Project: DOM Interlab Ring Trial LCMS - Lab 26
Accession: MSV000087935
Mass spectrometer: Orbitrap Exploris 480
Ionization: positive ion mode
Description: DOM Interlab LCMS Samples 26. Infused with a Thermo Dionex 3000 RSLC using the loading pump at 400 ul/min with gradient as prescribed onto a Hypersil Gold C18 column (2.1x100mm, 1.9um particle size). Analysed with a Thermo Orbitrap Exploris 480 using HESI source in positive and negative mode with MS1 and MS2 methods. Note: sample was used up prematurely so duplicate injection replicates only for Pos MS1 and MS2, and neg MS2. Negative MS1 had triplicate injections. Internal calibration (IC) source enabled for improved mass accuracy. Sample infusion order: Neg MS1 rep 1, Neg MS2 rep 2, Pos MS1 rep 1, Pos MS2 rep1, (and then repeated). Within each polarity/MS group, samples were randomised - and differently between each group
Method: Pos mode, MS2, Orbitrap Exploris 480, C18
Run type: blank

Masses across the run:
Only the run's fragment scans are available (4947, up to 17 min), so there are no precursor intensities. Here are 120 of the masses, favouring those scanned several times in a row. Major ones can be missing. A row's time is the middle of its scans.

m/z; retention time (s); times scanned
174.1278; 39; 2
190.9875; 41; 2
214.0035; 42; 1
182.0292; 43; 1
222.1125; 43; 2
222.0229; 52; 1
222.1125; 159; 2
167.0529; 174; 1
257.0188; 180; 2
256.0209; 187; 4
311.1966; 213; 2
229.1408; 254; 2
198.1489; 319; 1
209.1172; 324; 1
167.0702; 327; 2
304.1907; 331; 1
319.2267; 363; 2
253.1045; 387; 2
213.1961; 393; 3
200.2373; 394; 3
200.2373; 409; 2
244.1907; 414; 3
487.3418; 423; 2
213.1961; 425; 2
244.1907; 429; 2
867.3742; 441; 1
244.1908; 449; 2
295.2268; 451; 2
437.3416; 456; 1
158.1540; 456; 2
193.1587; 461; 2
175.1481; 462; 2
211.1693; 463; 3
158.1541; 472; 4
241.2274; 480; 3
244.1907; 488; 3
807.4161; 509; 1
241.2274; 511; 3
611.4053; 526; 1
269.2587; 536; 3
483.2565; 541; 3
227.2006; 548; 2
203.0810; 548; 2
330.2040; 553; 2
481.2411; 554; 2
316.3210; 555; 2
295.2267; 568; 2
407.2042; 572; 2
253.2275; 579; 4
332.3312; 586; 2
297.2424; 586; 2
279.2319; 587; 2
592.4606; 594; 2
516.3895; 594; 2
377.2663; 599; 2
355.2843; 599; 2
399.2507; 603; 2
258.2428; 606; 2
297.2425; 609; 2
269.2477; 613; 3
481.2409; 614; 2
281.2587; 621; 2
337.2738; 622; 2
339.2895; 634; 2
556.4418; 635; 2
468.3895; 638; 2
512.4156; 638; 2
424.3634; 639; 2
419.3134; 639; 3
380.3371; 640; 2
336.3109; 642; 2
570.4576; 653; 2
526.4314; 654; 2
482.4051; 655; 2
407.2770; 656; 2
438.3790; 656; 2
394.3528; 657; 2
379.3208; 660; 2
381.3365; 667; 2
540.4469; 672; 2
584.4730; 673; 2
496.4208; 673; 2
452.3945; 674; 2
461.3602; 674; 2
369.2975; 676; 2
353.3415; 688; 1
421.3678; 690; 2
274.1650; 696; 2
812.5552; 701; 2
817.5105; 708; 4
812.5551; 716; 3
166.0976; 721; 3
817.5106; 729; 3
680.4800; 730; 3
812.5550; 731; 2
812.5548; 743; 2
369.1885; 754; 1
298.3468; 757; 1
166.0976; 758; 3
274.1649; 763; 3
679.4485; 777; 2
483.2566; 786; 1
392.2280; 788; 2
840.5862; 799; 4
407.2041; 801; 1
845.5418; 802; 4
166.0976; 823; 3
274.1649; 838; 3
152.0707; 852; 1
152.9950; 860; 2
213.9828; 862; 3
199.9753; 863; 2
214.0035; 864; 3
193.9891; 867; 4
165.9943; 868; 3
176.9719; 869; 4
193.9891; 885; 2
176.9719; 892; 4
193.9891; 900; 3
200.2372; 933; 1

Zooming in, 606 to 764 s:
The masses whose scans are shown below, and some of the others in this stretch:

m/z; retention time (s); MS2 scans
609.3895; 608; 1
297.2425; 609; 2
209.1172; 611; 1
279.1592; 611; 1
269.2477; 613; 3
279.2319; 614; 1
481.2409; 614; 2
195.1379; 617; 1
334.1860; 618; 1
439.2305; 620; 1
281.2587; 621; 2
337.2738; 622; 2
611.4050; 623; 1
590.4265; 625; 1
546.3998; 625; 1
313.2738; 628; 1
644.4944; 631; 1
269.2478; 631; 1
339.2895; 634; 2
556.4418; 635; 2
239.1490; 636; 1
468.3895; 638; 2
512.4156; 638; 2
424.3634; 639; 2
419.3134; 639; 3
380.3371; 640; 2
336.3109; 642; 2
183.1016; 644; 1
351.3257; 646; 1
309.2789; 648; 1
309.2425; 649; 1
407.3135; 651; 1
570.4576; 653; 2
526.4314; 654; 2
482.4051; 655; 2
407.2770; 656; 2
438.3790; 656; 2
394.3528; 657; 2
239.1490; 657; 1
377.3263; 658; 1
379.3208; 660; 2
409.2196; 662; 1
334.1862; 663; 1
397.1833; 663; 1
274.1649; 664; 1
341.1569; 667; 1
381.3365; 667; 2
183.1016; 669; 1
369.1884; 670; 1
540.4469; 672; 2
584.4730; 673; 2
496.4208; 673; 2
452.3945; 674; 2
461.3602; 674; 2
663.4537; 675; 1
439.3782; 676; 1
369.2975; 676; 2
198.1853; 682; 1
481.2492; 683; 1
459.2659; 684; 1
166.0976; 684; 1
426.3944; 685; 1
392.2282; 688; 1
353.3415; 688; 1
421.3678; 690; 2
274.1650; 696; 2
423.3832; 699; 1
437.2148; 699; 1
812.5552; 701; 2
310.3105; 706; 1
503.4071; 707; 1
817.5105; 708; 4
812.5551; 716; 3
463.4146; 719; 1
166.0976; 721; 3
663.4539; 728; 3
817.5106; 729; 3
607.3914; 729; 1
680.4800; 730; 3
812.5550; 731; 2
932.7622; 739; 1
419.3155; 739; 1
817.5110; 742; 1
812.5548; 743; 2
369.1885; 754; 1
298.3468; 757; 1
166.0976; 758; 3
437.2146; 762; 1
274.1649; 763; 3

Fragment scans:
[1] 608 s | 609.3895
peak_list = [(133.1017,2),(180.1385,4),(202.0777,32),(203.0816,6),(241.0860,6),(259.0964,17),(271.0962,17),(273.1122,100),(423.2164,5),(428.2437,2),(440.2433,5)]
[M+H]+ of C36H52N2O6; best candidate, uncertain: COc1cc(CNC(=O)CCCCC=CC(C)C)cc(-c2cc(CNC(=O)CCCCC=CC(C)C)cc(OC)c2O)c1O. (p = 0.52).
Chance of each structure for C36H52N2O6 [M+H]+:
COc1cc(CNC(=O)CCCCC=CC(C)C)cc(-c2cc(CNC(=O)CCCCC=CC(C)C)cc(OC)c2O)c1O 0.52
COc1c(O)ccc(CNC(=O)CCCCC=CC(C)C)c1-c1c(CNC(=O)CCCCC=CC(C)C)ccc(O)c1OC 0.06
COc1cc(CNC(=O)CCCCC=CC(C)C)cc(-c2c(CNC(=O)CCCCC=CC(C)C)ccc(O)c2OC)c1O 0.06
COc1cc(CNC(=O)CCCCC=CC(C)C)ccc1Oc1cc(CNC(=O)CCCCC=CC(C)C)cc(OC)c1O 0.05
none of these 0.31

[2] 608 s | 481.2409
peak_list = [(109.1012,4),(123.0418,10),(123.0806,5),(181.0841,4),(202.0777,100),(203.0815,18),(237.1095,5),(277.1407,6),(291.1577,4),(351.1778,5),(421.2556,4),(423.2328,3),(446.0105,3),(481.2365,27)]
Not annotated.

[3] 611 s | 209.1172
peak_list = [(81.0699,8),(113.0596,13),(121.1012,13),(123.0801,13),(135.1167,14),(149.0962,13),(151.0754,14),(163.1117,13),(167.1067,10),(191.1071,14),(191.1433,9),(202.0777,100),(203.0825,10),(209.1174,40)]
Mass differences fit H2O to 191.1071, CH2O2 to 163.1117, C2H4O2 to 149.0962, C2H2O3 to 135.1167. Composition C12H17O3+; not identified further. (p = 0.93)

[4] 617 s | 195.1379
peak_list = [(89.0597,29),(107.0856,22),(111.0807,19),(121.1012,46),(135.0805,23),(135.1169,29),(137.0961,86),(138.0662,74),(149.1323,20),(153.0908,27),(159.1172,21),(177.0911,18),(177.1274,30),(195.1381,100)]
Mass differences fit H2O to 177.1274, 2 H2O to 159.1172, C3H6 to 153.0908, C2H4O2 to 135.1169. Likely formula C12H18O2 ([M+H]+, ion C12H19O2+). (p = 0.88)

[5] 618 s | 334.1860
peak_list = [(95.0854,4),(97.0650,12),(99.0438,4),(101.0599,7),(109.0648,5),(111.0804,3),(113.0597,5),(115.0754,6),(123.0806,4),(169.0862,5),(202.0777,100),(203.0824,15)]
Ion formula probably C15H28NO7+. Another ion of the same compound would help confirm this. Much of the strong signal is not assigned to this ion.

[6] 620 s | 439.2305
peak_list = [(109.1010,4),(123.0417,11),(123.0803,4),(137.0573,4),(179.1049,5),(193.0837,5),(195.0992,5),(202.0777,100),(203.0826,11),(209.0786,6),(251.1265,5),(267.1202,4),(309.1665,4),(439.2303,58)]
Ion formula probably C21H36NaO8+. (p = 0.75)

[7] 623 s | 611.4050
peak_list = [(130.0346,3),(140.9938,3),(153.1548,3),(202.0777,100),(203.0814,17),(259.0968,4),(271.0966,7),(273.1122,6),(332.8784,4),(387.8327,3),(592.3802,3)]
Formula candidates: C36H55N2O6+ 0.14.

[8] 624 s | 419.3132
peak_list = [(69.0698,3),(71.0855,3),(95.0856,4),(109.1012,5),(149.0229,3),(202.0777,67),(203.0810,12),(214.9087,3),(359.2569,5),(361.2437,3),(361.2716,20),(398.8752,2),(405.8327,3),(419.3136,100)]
Small ions: 109.1012 C8H13+, 95.0856 C7H11+, 71.0855 C5H11+.

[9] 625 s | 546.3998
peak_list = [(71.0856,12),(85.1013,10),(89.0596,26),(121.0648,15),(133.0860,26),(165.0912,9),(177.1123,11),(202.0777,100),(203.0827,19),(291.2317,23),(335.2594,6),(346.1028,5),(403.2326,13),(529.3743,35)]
Likely formula C29H52O8 ([M+NH4]+, ion C29H56NO8+). (p = 0.99).
Chance of each structure for C29H52O8 [M+NH4]+:
CCCCCCC(C)(C)c1ccc(OCCOCCOCCOCCOCCOCCOCCO)cc1 0.10
CCCCCCCCCc1ccc(OCCOCCOCCOCCOCCOCCOCCO)cc1 0.10
none of these 0.80

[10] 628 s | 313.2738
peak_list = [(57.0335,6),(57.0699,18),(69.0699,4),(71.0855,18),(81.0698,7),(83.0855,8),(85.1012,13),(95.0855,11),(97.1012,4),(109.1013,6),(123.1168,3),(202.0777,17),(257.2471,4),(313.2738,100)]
Composition C19H37O3+; not identified further. (p = 0.94)

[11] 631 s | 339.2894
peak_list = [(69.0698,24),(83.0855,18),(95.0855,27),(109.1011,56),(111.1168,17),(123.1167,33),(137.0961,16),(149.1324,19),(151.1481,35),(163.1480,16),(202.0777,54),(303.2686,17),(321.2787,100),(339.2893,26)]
Composition C21H39O3+; not identified further. (p = 0.99)

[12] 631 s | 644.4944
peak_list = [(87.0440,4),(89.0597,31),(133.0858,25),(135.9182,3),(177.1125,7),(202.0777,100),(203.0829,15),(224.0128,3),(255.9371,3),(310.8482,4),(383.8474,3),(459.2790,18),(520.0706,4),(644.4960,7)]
Composition C32H70NO11+; not identified further.

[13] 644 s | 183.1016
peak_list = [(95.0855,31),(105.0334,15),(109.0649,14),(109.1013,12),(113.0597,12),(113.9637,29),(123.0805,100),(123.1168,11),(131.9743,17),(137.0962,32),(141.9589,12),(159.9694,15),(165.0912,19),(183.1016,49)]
Likely formula C10H14O3 ([M+H]+, ion C10H15O3+). (p = 0.84)

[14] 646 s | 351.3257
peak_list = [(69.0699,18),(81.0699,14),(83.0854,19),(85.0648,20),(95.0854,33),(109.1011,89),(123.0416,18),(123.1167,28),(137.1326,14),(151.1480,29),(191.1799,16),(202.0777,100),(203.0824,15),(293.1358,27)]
Ion formula probably C23H43O2+. (p = 0.67)

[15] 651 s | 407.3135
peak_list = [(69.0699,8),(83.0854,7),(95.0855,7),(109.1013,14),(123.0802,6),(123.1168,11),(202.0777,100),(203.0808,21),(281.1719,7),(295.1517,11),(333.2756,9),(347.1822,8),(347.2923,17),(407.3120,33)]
Mass differences fit C2H4O2 to 347.2923. Small ions: 123.1168 C9H15+, 109.1013 C8H13+, 95.0855 C7H11+, 83.0854 C6H11+, 69.0699 C5H9+. Formula candidates: C23H44NaO4+ 0.15.

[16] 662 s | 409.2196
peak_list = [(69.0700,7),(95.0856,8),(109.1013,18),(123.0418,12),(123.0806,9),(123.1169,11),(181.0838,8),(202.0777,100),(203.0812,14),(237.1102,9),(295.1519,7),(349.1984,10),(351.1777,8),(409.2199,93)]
Mass differences fit C2H4O2 to 349.1984. Likely formula C20H34O7 ([M+Na]+, ion C20H34NaO7+).

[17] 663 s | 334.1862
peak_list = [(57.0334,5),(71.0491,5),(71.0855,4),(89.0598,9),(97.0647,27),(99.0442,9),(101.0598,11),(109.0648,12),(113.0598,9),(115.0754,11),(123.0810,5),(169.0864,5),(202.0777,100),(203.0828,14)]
Ion formula probably C15H28NO7+. Another ion of the same compound would help confirm this.

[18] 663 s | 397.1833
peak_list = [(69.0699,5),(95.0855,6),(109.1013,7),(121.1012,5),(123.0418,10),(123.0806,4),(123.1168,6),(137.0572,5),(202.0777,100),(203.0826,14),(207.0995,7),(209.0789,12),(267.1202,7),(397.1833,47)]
Ion formula probably C18H30NaO8+. (p = 0.75)

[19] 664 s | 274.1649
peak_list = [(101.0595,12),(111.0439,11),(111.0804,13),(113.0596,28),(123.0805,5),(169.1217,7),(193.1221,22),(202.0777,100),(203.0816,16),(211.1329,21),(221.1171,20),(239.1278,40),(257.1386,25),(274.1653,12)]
Mass differences fit NH3 to 257.1386, H2O + NH3 to 239.1278. Likely formula C13H20O5 ([M+NH4]+, ion C13H24NO5+). (p = 0.89)

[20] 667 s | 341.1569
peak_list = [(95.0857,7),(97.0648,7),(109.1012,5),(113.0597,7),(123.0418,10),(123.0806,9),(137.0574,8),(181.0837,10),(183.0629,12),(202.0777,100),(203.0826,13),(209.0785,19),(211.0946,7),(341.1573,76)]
Ion formula probably C15H26NaO7+. The call may need more than this one scan.

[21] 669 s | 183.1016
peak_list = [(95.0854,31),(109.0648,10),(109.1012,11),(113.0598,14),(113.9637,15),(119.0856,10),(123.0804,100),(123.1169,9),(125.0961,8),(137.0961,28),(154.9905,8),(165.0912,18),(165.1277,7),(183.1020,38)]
Likely formula C10H14O3 ([M+H]+, ion C10H15O3+). (p = 0.85)

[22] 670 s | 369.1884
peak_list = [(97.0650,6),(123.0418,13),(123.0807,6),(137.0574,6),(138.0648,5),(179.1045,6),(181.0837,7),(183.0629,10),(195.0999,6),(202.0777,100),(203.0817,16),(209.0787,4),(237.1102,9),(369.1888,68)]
Ion formula probably C17H30NaO7+.

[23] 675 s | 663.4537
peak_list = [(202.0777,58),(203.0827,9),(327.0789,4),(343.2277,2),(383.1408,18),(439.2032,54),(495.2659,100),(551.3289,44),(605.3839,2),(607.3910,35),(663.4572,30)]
Level 3: C42H63O4P | [M+H]+ | Tris(2,4-di-tert-butylphenyl)phosphate or isomer | CC(C)(C)c1ccc(OP(=O)(Oc2ccc(C(C)(C)C)cc2C(C)(C)C)Oc2ccc(C(C)(C)C)cc2C(C)(C)C)c(C(C)(C)C)c1

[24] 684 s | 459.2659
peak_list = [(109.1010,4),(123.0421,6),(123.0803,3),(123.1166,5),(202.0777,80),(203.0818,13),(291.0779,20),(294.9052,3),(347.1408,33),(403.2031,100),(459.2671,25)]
Mass differences fit C4H8 to 403.2031. Ion formula probably C27H40O4P+. (p = 0.54)

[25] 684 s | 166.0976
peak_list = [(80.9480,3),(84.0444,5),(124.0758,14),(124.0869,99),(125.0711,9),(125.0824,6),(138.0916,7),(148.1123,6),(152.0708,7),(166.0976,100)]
Likely formula C8H11N3O ([M+H]+, ion C8H12N3O+). (p = 0.98). Class: Organonitrogen compounds.
Chance of each structure for C8H11N3O [M+H]+:
N-(2,5-dimethylpyrimidin-4-yl)acetamide, CC(=O)Nc1nc(C)ncc1C (in silico) 0.08
N-(2,6-dimethylpyrimidin-4-yl)acetamide, CC(=O)Nc1cc(C)nc(C)n1 (in silico) 0.06
N-(4,6-dimethylpyrimidin-2-yl)acetamide, CC(=O)Nc1nc(C)cc(C)n1 0.06
none of these 0.80

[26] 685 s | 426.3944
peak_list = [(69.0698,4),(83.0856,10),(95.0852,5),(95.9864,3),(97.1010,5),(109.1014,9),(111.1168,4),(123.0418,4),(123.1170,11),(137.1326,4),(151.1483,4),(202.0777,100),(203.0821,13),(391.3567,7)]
Ion formula probably C26H52NO3+.

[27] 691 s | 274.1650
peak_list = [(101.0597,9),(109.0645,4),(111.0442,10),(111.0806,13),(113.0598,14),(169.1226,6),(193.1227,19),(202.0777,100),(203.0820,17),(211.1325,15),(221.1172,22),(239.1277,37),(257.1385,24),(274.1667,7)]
Mass differences fit NH3 to 257.1385, H2O + NH3 to 239.1277. Likely formula C13H20O5 ([M+NH4]+, ion C13H24NO5+). (p = 0.89)

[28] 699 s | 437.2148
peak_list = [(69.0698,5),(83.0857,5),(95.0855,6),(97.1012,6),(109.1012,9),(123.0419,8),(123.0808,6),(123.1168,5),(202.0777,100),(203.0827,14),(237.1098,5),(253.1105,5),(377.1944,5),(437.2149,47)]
Small ions: 123.1168 C9H15+, 109.1012 C8H13+, 97.1012 C7H13+, 95.0855 C7H11+, 83.0857 C6H11+. Formula candidates: C21H34NaO8+ 0.25.

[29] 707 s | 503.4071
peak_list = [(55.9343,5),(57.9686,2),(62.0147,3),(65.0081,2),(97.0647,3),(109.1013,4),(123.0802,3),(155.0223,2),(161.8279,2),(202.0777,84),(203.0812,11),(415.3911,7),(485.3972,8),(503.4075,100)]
Small ions: 109.1013 C8H13+. Formula candidates: C30H56NaO4+ 0.16.

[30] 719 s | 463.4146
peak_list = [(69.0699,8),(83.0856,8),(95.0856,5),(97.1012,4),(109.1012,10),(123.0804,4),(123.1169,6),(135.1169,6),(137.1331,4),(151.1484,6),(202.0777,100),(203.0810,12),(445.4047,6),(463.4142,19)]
Ion formula probably C30H55O3+.

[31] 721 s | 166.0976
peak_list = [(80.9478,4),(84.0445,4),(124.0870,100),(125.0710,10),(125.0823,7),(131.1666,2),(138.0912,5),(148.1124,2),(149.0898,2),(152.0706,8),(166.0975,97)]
Likely formula C8H11N3O ([M+H]+, ion C8H12N3O+). (p = 1.00).
Chance of each structure for C8H11N3O [M+H]+:
N-(2,5-dimethylpyrimidin-4-yl)acetamide, CC(=O)Nc1nc(C)ncc1C (in silico) 0.08
N-(2,6-dimethylpyrimidin-4-yl)acetamide, CC(=O)Nc1cc(C)nc(C)n1 (in silico) 0.06
N-(4,6-dimethylpyrimidin-2-yl)acetamide, CC(=O)Nc1nc(C)cc(C)n1 0.06
none of these 0.80

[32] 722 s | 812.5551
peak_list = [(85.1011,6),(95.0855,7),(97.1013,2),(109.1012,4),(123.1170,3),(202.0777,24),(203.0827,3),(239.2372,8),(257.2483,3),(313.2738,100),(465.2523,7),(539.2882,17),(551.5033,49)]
sulfoquinovosyldiacylglycerol; SQDG 16:0_16:0; C41H78O12S; [M+NH4]+.

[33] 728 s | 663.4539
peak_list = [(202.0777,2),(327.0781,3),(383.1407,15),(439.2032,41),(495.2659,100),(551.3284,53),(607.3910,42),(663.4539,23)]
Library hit: Tris(2,4-di-tert-butylphenyl)phosphate; C42H63O4P; [M+H]+; CC(C)(C)c1ccc(OP(=O)(Oc2ccc(C(C)(C)C)cc2C(C)(C)C)Oc2ccc(C(C)(C)C)cc2C(C)(C)C)c(C(C)(C)C)c1.

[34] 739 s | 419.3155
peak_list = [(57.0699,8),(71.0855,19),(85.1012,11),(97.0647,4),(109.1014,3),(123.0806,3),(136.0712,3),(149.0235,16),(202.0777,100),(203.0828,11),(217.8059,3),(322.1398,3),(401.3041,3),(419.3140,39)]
Ion formula probably C26H43O4+. The call may need more than this one scan.

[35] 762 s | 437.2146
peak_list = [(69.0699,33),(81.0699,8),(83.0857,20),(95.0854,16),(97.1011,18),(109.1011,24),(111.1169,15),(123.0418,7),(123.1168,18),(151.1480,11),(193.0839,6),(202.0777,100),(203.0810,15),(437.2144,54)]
Small ions: 123.1168 C9H15+, 109.1011 C8H13+, 97.1011 C7H13+, 83.0857 C6H11+, 69.0699 C5H9+. Formula candidates: C21H34NaO8+ 0.23.

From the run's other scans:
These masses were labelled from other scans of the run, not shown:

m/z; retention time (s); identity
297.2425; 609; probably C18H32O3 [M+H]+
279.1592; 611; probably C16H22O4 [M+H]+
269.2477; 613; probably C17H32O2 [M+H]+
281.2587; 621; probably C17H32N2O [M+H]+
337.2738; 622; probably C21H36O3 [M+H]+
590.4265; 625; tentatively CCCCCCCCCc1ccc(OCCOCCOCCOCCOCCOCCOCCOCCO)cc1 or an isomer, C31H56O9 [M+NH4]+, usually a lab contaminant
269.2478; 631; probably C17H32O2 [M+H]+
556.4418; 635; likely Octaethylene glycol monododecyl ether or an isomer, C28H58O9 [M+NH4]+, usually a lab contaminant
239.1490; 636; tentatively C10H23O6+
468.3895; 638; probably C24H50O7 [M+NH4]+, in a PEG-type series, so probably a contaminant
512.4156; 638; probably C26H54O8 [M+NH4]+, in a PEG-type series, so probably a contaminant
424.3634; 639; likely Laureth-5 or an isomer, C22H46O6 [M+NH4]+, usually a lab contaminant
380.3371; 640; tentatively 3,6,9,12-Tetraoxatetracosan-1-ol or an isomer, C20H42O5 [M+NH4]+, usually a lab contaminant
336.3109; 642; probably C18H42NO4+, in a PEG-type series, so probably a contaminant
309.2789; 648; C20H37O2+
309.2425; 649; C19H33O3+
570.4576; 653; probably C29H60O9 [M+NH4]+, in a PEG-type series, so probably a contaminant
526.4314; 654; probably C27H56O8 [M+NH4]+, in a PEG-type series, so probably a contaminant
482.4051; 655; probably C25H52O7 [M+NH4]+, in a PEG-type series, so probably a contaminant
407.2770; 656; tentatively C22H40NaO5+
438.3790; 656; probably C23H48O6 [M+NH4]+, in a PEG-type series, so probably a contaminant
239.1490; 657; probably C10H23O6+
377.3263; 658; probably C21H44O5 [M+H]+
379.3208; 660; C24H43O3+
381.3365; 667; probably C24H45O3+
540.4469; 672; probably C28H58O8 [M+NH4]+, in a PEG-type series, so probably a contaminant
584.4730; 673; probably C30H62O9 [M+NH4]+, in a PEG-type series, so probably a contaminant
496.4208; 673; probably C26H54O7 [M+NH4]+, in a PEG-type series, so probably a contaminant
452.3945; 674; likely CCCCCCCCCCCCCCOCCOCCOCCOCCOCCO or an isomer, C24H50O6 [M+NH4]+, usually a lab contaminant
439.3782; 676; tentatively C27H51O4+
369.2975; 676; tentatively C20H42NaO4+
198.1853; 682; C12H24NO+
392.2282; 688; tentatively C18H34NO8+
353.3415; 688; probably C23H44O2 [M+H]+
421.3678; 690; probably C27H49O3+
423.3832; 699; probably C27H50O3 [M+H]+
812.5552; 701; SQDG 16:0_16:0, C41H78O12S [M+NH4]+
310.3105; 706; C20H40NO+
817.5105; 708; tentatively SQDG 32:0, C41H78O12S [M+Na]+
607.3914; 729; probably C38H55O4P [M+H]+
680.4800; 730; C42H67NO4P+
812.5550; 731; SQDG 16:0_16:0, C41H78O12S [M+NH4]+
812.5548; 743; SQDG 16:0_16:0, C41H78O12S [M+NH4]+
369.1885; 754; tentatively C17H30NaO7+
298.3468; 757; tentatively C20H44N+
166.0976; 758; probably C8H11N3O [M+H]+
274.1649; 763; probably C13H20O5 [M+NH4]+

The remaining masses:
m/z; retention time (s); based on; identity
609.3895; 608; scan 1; tentatively COc1cc(CNC(=O)CCCCC=CC(C)C)cc(-c2cc(CNC(=O)CCCCC=CC(C)C)cc(OC)c2O)c1O, C36H52N2O6 [M+H]+
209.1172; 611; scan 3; C12H17O3+
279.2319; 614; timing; probably [M+H-H2O]+ of the molecule that gives 297.2425 (C18H32O3)
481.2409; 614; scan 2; unassigned
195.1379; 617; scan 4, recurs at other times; probably C12H18O2 [M+H]+ (perhaps background, or a peak's tail)
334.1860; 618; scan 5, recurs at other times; tentatively C15H28NO7+ (the spectrum may be mixed) (perhaps background, or a peak's tail)
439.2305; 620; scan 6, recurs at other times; tentatively C21H36NaO8+ (perhaps background, or a peak's tail)
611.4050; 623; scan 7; unassigned
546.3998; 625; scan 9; probably C29H52O8 [M+NH4]+
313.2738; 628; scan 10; C19H37O3+
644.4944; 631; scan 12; probably C32H70NO11+, in a PEG-type series, so probably a contaminant
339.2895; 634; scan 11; C21H39O3+
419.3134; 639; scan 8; unassigned
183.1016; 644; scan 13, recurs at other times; probably C10H14O3 [M+H]+ (perhaps background, or a peak's tail)
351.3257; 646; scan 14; tentatively C23H43O2+
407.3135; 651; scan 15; unassigned
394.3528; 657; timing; probably [M+NH4]+ of the molecule that gives 377.3263 (C21H44O5)
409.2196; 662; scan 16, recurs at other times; probably C20H34O7 [M+Na]+ (perhaps background, or a peak's tail)
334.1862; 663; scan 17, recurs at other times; tentatively C15H28NO7+ (perhaps background, or a peak's tail)
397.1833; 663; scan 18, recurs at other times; tentatively C18H30NaO8+ (perhaps background, or a peak's tail)
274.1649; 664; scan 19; probably C13H20O5 [M+NH4]+
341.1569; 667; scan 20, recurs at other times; tentatively C15H26NaO7+ (perhaps background, or a peak's tail)
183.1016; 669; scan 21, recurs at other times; probably C10H14O3 [M+H]+ (perhaps background, or a peak's tail)
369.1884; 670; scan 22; tentatively C17H30NaO7+
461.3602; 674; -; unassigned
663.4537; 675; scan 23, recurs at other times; tentatively Tris(2,4-di-tert-butylphenyl)phosphate or an isomer, C42H63O4P [M+H]+, usually a lab contaminant (perhaps background, or a peak's tail)
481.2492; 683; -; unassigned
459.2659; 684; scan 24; tentatively C27H40O4P+
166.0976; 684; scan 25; probably C8H11N3O [M+H]+
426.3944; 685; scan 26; tentatively C26H52NO3+
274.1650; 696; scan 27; probably C13H20O5 [M+NH4]+
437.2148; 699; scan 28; unassigned
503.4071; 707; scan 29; unassigned
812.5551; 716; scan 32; SQDG 16:0_16:0, C41H78O12S [M+NH4]+
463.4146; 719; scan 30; tentatively C30H55O3+
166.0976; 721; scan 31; probably C8H11N3O [M+H]+
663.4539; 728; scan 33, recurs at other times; putatively Tris(2,4-di-tert-butylphenyl)phosphate, C42H63O4P [M+H]+, usually a lab contaminant (perhaps background, or a peak's tail)
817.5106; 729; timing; probably [M+Na]+ of the molecule that gives 812.5550 (SQDG 16:0_16:0)
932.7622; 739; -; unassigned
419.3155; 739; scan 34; tentatively C26H43O4+
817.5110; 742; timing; probably [M+Na]+ of the molecule that gives 812.5548 (SQDG 16:0_16:0)
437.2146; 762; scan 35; unassigned

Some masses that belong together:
- At 609 s, 2 masses probably come from one molecule, C18H32O3: 297.2425 [M+H]+ and 279.2319 [M+H-H2O]+.
- At 658 s, 2 masses probably come from one molecule, C21H44O5: 377.3263 [M+H]+ and 394.3528 [M+NH4]+.
- At 731 s, 2 masses probably come from one molecule, SQDG 16:0_16:0 (C41H78O12S): 812.5550 [M+NH4]+ and 817.5106 [M+Na]+.
- At 743 s, 2 masses probably come from one molecule, SQDG 16:0_16:0 (C41H78O12S): 812.5548 [M+NH4]+ and 817.5110 [M+Na]+.